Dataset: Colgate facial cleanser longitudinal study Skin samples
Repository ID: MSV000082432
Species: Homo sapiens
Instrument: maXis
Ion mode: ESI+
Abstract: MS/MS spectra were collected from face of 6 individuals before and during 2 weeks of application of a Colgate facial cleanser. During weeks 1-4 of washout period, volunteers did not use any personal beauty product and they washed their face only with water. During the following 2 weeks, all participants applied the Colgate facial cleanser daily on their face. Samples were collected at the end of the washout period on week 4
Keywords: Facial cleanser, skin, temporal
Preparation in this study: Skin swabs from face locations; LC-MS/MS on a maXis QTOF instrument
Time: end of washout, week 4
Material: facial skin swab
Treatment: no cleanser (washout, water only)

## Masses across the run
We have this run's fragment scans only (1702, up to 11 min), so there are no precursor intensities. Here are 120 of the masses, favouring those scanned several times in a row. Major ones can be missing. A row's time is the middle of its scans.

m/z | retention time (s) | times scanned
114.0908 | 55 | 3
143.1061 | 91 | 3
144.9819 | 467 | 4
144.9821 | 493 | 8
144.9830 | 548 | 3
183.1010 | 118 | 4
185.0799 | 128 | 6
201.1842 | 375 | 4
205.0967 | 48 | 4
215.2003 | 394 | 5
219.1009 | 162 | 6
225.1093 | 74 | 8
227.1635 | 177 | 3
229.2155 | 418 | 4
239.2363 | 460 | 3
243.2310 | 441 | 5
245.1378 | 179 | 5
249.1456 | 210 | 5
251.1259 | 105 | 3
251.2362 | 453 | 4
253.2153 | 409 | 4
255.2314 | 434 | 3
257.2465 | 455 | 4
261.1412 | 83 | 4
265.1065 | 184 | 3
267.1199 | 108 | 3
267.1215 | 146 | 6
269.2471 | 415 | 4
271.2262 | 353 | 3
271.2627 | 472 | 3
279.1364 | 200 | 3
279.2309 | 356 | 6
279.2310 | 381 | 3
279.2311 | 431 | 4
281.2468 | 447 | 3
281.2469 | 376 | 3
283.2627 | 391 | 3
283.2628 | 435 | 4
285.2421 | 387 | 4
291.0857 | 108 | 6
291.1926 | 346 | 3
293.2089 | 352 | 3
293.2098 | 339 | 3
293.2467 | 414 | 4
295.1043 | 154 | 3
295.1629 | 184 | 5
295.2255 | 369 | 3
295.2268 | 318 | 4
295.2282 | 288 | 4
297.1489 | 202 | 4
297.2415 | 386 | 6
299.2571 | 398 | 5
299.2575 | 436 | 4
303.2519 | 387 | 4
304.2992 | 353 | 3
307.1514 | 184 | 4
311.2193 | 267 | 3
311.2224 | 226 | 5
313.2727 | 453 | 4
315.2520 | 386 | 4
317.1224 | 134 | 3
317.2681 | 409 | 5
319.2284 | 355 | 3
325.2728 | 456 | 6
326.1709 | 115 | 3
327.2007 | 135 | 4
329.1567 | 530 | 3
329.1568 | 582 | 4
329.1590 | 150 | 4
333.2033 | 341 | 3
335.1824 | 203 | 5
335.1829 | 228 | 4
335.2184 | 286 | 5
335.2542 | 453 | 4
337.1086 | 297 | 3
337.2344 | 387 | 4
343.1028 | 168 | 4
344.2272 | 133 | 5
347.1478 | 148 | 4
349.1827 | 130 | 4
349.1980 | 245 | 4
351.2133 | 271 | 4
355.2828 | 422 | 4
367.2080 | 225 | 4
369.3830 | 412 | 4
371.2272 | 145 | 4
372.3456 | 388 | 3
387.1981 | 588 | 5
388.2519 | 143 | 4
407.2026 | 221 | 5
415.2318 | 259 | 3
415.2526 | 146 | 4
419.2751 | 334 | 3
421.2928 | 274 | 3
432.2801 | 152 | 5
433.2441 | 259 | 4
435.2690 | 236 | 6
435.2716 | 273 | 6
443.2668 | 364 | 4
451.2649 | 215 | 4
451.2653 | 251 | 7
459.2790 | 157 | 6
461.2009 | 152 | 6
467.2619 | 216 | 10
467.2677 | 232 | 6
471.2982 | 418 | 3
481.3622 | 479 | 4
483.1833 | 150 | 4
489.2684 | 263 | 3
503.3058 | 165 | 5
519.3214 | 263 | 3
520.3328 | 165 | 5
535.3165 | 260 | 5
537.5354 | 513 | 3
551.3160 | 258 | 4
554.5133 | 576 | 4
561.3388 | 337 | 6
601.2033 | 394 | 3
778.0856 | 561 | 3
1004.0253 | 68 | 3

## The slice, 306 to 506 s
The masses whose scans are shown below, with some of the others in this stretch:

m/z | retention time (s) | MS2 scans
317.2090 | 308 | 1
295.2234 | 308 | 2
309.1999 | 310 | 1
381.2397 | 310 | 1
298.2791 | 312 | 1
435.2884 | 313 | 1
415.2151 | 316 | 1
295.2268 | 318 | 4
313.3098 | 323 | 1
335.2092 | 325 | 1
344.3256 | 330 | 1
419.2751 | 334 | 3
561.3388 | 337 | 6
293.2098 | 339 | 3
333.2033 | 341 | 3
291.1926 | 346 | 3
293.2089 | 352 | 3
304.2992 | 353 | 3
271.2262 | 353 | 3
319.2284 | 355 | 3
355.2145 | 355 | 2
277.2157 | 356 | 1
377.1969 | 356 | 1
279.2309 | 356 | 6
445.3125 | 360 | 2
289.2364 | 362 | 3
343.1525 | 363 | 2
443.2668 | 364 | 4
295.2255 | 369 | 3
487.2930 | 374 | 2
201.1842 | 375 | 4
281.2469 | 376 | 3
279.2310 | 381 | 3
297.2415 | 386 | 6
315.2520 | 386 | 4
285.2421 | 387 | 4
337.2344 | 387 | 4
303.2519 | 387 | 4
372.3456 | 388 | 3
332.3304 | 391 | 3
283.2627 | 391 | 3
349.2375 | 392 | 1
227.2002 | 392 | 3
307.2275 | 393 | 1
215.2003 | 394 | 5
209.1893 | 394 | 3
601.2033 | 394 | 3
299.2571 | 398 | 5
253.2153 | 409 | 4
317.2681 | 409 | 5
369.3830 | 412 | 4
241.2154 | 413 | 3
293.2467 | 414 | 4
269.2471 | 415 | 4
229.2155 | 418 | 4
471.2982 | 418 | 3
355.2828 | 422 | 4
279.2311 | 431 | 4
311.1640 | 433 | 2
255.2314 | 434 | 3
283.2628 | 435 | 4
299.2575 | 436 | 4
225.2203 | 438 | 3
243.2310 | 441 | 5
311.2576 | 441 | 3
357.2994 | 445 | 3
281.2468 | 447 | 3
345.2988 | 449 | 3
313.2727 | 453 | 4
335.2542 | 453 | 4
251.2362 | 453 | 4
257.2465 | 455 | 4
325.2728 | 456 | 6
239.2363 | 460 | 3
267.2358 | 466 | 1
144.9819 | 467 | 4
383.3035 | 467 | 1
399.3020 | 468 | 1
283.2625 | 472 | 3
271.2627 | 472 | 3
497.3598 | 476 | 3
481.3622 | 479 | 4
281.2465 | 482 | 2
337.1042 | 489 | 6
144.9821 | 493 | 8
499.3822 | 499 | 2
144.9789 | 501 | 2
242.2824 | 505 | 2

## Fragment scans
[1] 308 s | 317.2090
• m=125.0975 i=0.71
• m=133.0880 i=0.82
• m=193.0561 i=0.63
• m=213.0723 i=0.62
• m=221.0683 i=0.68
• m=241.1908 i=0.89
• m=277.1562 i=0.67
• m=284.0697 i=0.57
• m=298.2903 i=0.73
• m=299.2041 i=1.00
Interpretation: Tentative composition C20H29O3+. A better scan would help confirm this. Some main peaks are unassigned, so the spectrum may be mixed.

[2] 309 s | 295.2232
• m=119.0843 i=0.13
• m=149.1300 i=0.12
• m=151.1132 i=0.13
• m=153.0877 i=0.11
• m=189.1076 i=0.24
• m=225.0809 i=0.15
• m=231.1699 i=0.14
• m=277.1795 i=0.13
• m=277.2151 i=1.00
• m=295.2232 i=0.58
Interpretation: Tentative formulas, best first: C16H32NaO3+, score 0.19.

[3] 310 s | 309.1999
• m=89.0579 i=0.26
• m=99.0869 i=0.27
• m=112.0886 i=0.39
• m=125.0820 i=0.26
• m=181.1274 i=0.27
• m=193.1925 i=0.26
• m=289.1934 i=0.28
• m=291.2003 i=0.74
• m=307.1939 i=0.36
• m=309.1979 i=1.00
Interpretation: Neutral losses: HF to 289.1934.

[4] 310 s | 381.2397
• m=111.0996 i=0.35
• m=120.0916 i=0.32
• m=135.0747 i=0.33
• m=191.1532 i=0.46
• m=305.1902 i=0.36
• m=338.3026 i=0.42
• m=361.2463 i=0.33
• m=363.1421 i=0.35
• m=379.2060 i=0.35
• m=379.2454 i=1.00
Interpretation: Tentative composition C20H38KO4+. Another ion of the same compound would help confirm this.

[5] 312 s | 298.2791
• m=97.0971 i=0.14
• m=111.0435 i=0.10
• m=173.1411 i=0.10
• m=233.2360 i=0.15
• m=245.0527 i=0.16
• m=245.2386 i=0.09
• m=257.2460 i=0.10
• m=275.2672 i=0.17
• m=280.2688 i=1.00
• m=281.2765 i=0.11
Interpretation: Neutral losses: H2O to 280.2688.

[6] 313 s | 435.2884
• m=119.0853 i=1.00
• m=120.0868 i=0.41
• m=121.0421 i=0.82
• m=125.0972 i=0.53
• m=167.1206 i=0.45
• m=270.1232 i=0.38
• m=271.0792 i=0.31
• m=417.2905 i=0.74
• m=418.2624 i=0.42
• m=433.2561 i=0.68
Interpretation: Tentative composition C24H39N2O5+. A better scan would help confirm this.

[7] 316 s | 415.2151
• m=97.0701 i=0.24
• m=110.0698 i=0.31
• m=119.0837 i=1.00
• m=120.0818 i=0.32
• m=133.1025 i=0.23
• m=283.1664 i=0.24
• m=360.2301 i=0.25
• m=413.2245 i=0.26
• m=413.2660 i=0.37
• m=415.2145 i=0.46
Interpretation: Small ions: 120.0818 C8H10N+. Often a marker: 120.0818 (phenylalanine immonium); isomers are possible.

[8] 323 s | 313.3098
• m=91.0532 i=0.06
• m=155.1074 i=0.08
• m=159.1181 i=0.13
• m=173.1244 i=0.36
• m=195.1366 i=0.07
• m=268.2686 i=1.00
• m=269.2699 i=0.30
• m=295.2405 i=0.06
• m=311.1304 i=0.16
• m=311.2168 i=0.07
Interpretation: Tentative composition C20H41O2+. Some main peaks are unassigned, so the spectrum may be mixed.

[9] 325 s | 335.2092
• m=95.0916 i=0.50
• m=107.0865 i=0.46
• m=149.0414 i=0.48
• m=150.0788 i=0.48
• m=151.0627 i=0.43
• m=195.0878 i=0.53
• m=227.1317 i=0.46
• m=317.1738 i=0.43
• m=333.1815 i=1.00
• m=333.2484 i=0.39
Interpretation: Small ions: 107.0865 C8H11+.

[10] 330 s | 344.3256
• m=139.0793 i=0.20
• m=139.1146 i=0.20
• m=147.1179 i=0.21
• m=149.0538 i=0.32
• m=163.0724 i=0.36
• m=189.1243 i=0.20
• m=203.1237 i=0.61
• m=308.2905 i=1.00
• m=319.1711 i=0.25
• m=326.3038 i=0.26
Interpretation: Not annotated.

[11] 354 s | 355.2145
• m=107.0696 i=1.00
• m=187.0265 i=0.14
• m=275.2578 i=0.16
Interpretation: [M+H]+ of C16H34O6S; probably 2-(2-dodecoxyethoxy)ethyl hydrogen sulfate, CCCCCCCCCCCCOCCOCCOS(=O)(=O)O or a near isomer.
Annotated peaks: 107.0696 C4H11O3+ | 187.0265 C4H11O6S+ | 275.2578 C16H35O3+ (SO3 lost)

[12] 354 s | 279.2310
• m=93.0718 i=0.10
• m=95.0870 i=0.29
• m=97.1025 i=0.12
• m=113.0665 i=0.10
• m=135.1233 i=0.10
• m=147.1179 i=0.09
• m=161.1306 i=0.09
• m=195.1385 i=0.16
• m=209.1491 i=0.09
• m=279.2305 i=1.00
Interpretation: Likely formula C18H30O2 ([M+H]+, ion C18H31O2+).

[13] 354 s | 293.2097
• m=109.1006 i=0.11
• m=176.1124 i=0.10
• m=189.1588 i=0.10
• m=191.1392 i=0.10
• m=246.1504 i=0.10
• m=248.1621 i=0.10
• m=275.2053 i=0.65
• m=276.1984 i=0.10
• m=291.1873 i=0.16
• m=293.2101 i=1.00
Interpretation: Tentative composition C18H29O3+. A better scan would help confirm this. Some main peaks are unassigned, so the spectrum may be mixed.

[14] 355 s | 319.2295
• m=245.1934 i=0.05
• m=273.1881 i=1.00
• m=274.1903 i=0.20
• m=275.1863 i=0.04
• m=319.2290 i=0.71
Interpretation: Tentative formulas, best first: C17H35O3S+, score 0.37. Neutral losses: C2H6O to 273.1881.

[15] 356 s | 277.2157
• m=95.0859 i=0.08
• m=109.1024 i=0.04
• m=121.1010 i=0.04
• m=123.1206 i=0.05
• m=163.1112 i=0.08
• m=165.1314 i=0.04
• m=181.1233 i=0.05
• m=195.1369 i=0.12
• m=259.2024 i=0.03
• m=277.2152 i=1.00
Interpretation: Composition C18H29O2+; not identified further.
Annotated peaks: 95.0859 C7H11+ | 121.1010 C9H13+ | 163.1112 C11H15O+ | 181.1233 C11H17O2+ (C7H12 lost) | 195.1369 C12H19O2+ (C6H10 lost) | 277.2152 precursor

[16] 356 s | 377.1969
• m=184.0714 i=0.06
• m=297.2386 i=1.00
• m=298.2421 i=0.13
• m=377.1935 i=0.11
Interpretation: Elutes with scan 11, and together they fit one molecule, C16H34O6S, as [M+H]+ there and [M+Na]+ here. The ion is then C16H34NaO6S+.
Candidates for C16H34O6S [M+Na]+, with the chance of each: 2-(2-dodecoxyethoxy)ethyl hydrogen sulfate, CCCCCCCCCCCCOCCOCCOS(=O)(=O)O (46%) | other (54%)
Annotated peaks: 297.2386 C16H34NaO3+ (SO3 lost) | 377.1935 precursor

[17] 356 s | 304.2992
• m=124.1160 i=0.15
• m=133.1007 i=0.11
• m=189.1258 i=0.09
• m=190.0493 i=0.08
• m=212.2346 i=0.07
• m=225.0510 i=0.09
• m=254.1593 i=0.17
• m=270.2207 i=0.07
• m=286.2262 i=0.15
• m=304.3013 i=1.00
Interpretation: Tentative composition C21H38N+.

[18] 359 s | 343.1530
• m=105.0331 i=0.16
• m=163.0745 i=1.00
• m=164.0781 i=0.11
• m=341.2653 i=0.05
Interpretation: Tentatively Di(propylene glycol) dibenzoate, CC(COCC(C)OC(=O)c1ccccc1)OC(=O)c1ccccc1 (C20H22O5, [M+H]+).
Candidates for C20H22O5 [M+H]+, with the chance of each: Di(propylene glycol) dibenzoate, CC(COCC(C)OC(=O)c1ccccc1)OC(=O)c1ccccc1 (61%) | 2-(2-benzoyloxypropoxy)propyl benzoate, CC(COC(=O)c1ccccc1)OCC(C)OC(=O)c1ccccc1 (11%) | 3-(3-benzoyloxypropoxy)propyl benzoate, O=C(OCCCOCCCOC(=O)c1ccccc1)c1ccccc1 (10%) | 2-(1-benzoyloxypropan-2-yloxy)propyl benzoate, CC(COC(=O)c1ccccc1)OC(C)COC(=O)c1ccccc1 (9%) | other (9%)
Annotated peaks: 105.0331 C7H5O+ | 163.0745 C10H11O2+

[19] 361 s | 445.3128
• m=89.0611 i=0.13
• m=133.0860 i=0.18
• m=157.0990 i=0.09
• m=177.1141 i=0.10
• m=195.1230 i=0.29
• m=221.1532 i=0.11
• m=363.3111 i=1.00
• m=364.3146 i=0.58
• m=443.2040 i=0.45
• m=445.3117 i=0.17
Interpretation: Tentative composition C22H46NaO7+. Another ion of the same compound would help confirm this.
Annotated peaks: 133.0860 C6H13O3+ | 195.1230 C8H19O5+ | 221.1532 C14H21O2+ | 363.3111 C20H43O5+ (C2H3NaO2 lost) | 445.3117 precursor

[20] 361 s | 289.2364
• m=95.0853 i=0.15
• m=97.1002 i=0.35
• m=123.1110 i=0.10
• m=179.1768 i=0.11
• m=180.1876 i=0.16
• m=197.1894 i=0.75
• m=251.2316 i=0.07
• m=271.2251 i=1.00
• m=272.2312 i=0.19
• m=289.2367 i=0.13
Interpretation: Likely the lipid MG 13:0 (C16H32O4, [M+H]+). A better scan would help confirm this.
Annotated peaks: 95.0853 C7H11+ | 97.1002 C7H13+ | 197.1894 C13H25O+ (C3H8O3 lost) | 271.2251 C16H31O3+ (H2O lost) | 289.2367 precursor

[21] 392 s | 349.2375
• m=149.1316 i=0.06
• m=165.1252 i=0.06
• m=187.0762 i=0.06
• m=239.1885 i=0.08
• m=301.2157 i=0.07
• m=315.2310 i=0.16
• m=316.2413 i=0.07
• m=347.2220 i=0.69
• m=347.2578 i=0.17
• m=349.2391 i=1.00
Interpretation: Tentative formulas, best first: C21H33O4+, score 0.57. If right, neutral C21H32O4, [M+H]+. Assuming C21H33O4+: assigned product ions: 301.2157 C20H29O2+, 187.0762 C12H11O2+, 149.1316 C11H17+.

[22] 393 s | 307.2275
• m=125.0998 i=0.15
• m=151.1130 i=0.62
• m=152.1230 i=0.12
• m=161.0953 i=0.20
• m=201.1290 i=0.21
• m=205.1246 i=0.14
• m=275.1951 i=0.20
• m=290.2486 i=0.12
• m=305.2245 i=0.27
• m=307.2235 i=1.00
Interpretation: Composition C19H31O3+; not identified further. A better scan would help confirm this.

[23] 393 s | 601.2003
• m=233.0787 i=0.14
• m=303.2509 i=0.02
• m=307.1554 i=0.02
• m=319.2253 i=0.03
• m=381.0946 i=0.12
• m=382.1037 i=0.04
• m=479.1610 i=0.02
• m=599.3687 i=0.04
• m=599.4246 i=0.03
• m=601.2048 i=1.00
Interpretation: No annotation.

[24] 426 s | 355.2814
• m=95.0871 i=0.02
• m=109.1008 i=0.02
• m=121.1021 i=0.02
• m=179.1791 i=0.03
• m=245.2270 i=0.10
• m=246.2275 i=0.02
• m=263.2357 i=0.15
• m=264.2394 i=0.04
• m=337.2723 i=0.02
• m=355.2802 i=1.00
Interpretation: Tentative: MG 18:2 (C21H38O4, [M+H]+). Double-bond position and branching are not determined.
Annotated peaks: 109.1008 C8H13+ | 121.1021 C9H13+ | 179.1791 C13H23+ | 245.2270 C18H29+ | 263.2357 C18H31O+ (C3H8O3 lost) | 337.2723 C21H37O3+ (H2O lost) | 355.2802 precursor

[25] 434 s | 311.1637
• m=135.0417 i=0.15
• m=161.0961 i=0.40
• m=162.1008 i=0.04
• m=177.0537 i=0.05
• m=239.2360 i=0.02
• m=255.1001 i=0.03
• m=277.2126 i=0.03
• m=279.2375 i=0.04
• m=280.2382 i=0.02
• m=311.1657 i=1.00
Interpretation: Avobenzone, COc1ccc(C(=O)CC(=O)c2ccc(C(C)(C)C)cc2)cc1; C20H22O3, [M+H]+. No standard was run. Likely class: Linear 1,3-diarylpropanoids.
Candidates for C20H22O3 [M+H]+, with the chance of each: Avobenzone, COc1ccc(C(=O)CC(=O)c2ccc(C(C)(C)C)cc2)cc1 (92%) | other (8%)
Annotated peaks: 161.0961 C11H13O+ from *C(=O)c1ccc(C(C)(C)C)cc1 | 177.0537 C10H9O3+ from *C(=O)CC(=O)c1ccc(OC)cc1 | 255.1001 C16H15O3+ from *c1ccc(C(=O)CC(=O)c2ccc(OC)cc2)cc1 | 311.1657 precursor

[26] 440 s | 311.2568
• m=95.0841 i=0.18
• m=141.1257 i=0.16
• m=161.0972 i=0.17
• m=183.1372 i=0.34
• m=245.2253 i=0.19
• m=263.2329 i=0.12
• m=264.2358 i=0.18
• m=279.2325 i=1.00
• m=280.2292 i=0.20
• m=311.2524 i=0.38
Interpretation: Composition C19H35O3+; not identified further.
Annotated peaks: 95.0841 C7H11+ | 183.1372 C11H19O2+ | 245.2253 C18H29+ | 279.2325 C18H31O2+ (CH4O lost)

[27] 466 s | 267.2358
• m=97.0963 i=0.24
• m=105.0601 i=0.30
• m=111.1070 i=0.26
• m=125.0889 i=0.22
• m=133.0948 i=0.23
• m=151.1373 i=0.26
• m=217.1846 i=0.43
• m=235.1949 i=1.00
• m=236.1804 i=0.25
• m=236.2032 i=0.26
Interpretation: Not annotated.

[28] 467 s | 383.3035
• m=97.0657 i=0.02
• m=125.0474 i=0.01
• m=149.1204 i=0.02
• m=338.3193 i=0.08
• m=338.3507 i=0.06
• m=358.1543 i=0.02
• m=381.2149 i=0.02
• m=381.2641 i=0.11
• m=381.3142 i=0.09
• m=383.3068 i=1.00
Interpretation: Small ions: 97.0657 C6H9O+.

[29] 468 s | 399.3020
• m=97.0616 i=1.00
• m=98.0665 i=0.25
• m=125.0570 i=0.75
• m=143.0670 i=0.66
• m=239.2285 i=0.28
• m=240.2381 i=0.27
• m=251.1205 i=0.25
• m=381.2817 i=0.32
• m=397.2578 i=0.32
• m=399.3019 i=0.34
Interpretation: No confident match or formula.

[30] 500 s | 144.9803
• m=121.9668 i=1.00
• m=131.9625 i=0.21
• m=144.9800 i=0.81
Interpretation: Tentative composition C2H7ClO3P+. A better scan would help confirm this. Some main peaks are unassigned, so the spectrum may be mixed.

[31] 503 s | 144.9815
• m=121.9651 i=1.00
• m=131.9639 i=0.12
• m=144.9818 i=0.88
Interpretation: Reads as inorganic or metal-containing ion.

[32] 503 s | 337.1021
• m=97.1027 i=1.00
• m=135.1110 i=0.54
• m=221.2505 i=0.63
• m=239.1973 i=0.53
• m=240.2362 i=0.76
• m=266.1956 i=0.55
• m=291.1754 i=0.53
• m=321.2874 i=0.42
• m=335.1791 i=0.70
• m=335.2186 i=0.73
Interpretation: Tentative composition C18H18NaO5+. A better scan would help confirm this.

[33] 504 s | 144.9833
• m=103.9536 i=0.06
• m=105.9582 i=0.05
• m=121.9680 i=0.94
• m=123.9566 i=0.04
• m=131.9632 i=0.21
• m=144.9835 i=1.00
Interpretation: Reads as chromium adduct ion (CrC2H7NO3+).

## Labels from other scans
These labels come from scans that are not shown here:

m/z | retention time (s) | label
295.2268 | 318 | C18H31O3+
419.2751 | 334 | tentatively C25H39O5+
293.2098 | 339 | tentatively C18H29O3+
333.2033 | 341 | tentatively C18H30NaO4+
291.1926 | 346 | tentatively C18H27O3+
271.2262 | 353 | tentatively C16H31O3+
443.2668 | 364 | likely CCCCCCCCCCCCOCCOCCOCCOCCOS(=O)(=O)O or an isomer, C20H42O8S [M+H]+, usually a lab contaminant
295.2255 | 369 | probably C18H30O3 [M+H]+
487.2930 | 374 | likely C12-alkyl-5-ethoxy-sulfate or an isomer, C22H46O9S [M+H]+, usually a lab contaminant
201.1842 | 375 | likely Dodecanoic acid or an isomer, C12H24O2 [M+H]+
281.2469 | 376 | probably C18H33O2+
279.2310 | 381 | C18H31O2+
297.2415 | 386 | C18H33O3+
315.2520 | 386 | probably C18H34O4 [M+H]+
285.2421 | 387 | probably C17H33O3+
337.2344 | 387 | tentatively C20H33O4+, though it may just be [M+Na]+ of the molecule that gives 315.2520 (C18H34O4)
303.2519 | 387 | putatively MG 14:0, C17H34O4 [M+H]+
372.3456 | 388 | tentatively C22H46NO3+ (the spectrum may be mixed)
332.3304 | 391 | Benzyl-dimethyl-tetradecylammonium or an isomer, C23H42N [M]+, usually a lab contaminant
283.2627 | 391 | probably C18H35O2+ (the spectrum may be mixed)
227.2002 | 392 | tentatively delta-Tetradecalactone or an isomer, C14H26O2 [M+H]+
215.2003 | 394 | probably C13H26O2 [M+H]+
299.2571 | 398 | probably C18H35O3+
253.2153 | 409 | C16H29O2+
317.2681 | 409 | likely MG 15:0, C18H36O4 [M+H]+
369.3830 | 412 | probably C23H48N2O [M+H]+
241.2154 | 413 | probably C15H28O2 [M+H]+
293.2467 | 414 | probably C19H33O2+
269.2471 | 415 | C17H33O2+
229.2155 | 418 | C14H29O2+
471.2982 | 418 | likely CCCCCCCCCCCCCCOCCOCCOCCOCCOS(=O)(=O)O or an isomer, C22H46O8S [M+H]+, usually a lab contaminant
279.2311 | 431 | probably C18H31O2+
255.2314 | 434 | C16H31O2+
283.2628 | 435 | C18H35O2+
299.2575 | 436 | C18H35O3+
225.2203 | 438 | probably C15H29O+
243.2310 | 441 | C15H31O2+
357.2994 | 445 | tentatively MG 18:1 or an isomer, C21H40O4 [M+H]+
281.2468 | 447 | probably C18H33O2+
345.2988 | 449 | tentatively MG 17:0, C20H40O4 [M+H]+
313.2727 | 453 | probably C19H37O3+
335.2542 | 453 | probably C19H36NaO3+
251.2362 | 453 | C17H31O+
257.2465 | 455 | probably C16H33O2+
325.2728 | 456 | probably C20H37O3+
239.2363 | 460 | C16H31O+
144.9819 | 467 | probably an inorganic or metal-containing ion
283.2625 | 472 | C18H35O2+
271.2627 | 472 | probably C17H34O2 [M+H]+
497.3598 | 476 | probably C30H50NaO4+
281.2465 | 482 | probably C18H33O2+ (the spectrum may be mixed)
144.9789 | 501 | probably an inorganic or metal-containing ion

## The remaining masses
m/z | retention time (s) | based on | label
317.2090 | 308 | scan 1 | tentatively C20H29O3+ (the spectrum may be mixed)
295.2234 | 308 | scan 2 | unknown
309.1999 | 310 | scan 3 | unknown
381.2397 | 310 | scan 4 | tentatively C20H38KO4+
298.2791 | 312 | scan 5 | unknown
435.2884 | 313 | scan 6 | tentatively C24H39N2O5+
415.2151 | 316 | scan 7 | unknown
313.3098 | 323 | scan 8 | tentatively C20H41O2+ (the spectrum may be mixed)
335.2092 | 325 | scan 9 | unknown
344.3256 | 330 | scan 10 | unknown
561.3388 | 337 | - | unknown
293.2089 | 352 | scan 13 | tentatively C18H29O3+ (the spectrum may be mixed)
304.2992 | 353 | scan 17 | tentatively C21H38N+
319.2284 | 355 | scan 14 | unknown
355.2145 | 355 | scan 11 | likely 2-(2-dodecoxyethoxy)ethyl hydrogen sulfate or an isomer, C16H34O6S [M+H]+, usually a lab contaminant
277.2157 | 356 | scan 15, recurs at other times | C18H29O2+ (perhaps background, or a peak's tail)
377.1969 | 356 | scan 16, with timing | probably [M+Na]+ of the molecule that gives 355.2145 (likely 2-(2-dodecoxyethoxy)ethyl hydrogen sulfate or an isomer), usually a lab contaminant
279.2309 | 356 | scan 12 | probably C18H30O2 [M+H]+
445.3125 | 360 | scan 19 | tentatively C22H46NaO7+
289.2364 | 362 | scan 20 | likely MG 13:0, C16H32O4 [M+H]+, often an added standard
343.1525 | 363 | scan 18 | tentatively Di(propylene glycol) dibenzoate, C20H22O5 [M+H]+, usually a lab contaminant
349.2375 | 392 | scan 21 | unknown
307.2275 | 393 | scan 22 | probably C19H31O3+
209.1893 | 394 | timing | probably [M+H-H2O]+ of the molecule that gives 227.2002 (tentatively delta-Tetradecalactone or an isomer)
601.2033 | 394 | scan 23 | unknown
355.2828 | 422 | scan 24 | tentatively MG 18:2 or an isomer, C21H38O4 [M+H]+
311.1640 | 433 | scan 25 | Avobenzone, C20H22O3 [M+H]+
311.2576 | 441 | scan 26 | C19H35O3+
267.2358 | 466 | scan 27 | unknown
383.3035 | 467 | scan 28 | unknown
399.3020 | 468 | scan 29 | unknown
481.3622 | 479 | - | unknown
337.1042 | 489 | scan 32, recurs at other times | tentatively C18H18NaO5+ (perhaps background, or a peak's tail)
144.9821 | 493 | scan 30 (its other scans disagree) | tentatively C2H7ClO3P+ (the spectrum may be mixed)
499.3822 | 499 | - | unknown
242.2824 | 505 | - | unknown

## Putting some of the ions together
- At 355 s, 2 masses probably come from one molecule, likely 2-(2-dodecoxyethoxy)ethyl hydrogen sulfate or an isomer (C16H34O6S), usually a lab contaminant: 355.2145 [M+H]+ and 377.1969 [M+Na]+.
- At 392 s, 2 masses probably come from one molecule, tentatively delta-Tetradecalactone or an isomer (C14H26O2): 227.2002 [M+H]+ and 209.1893 [M+H-H2O]+.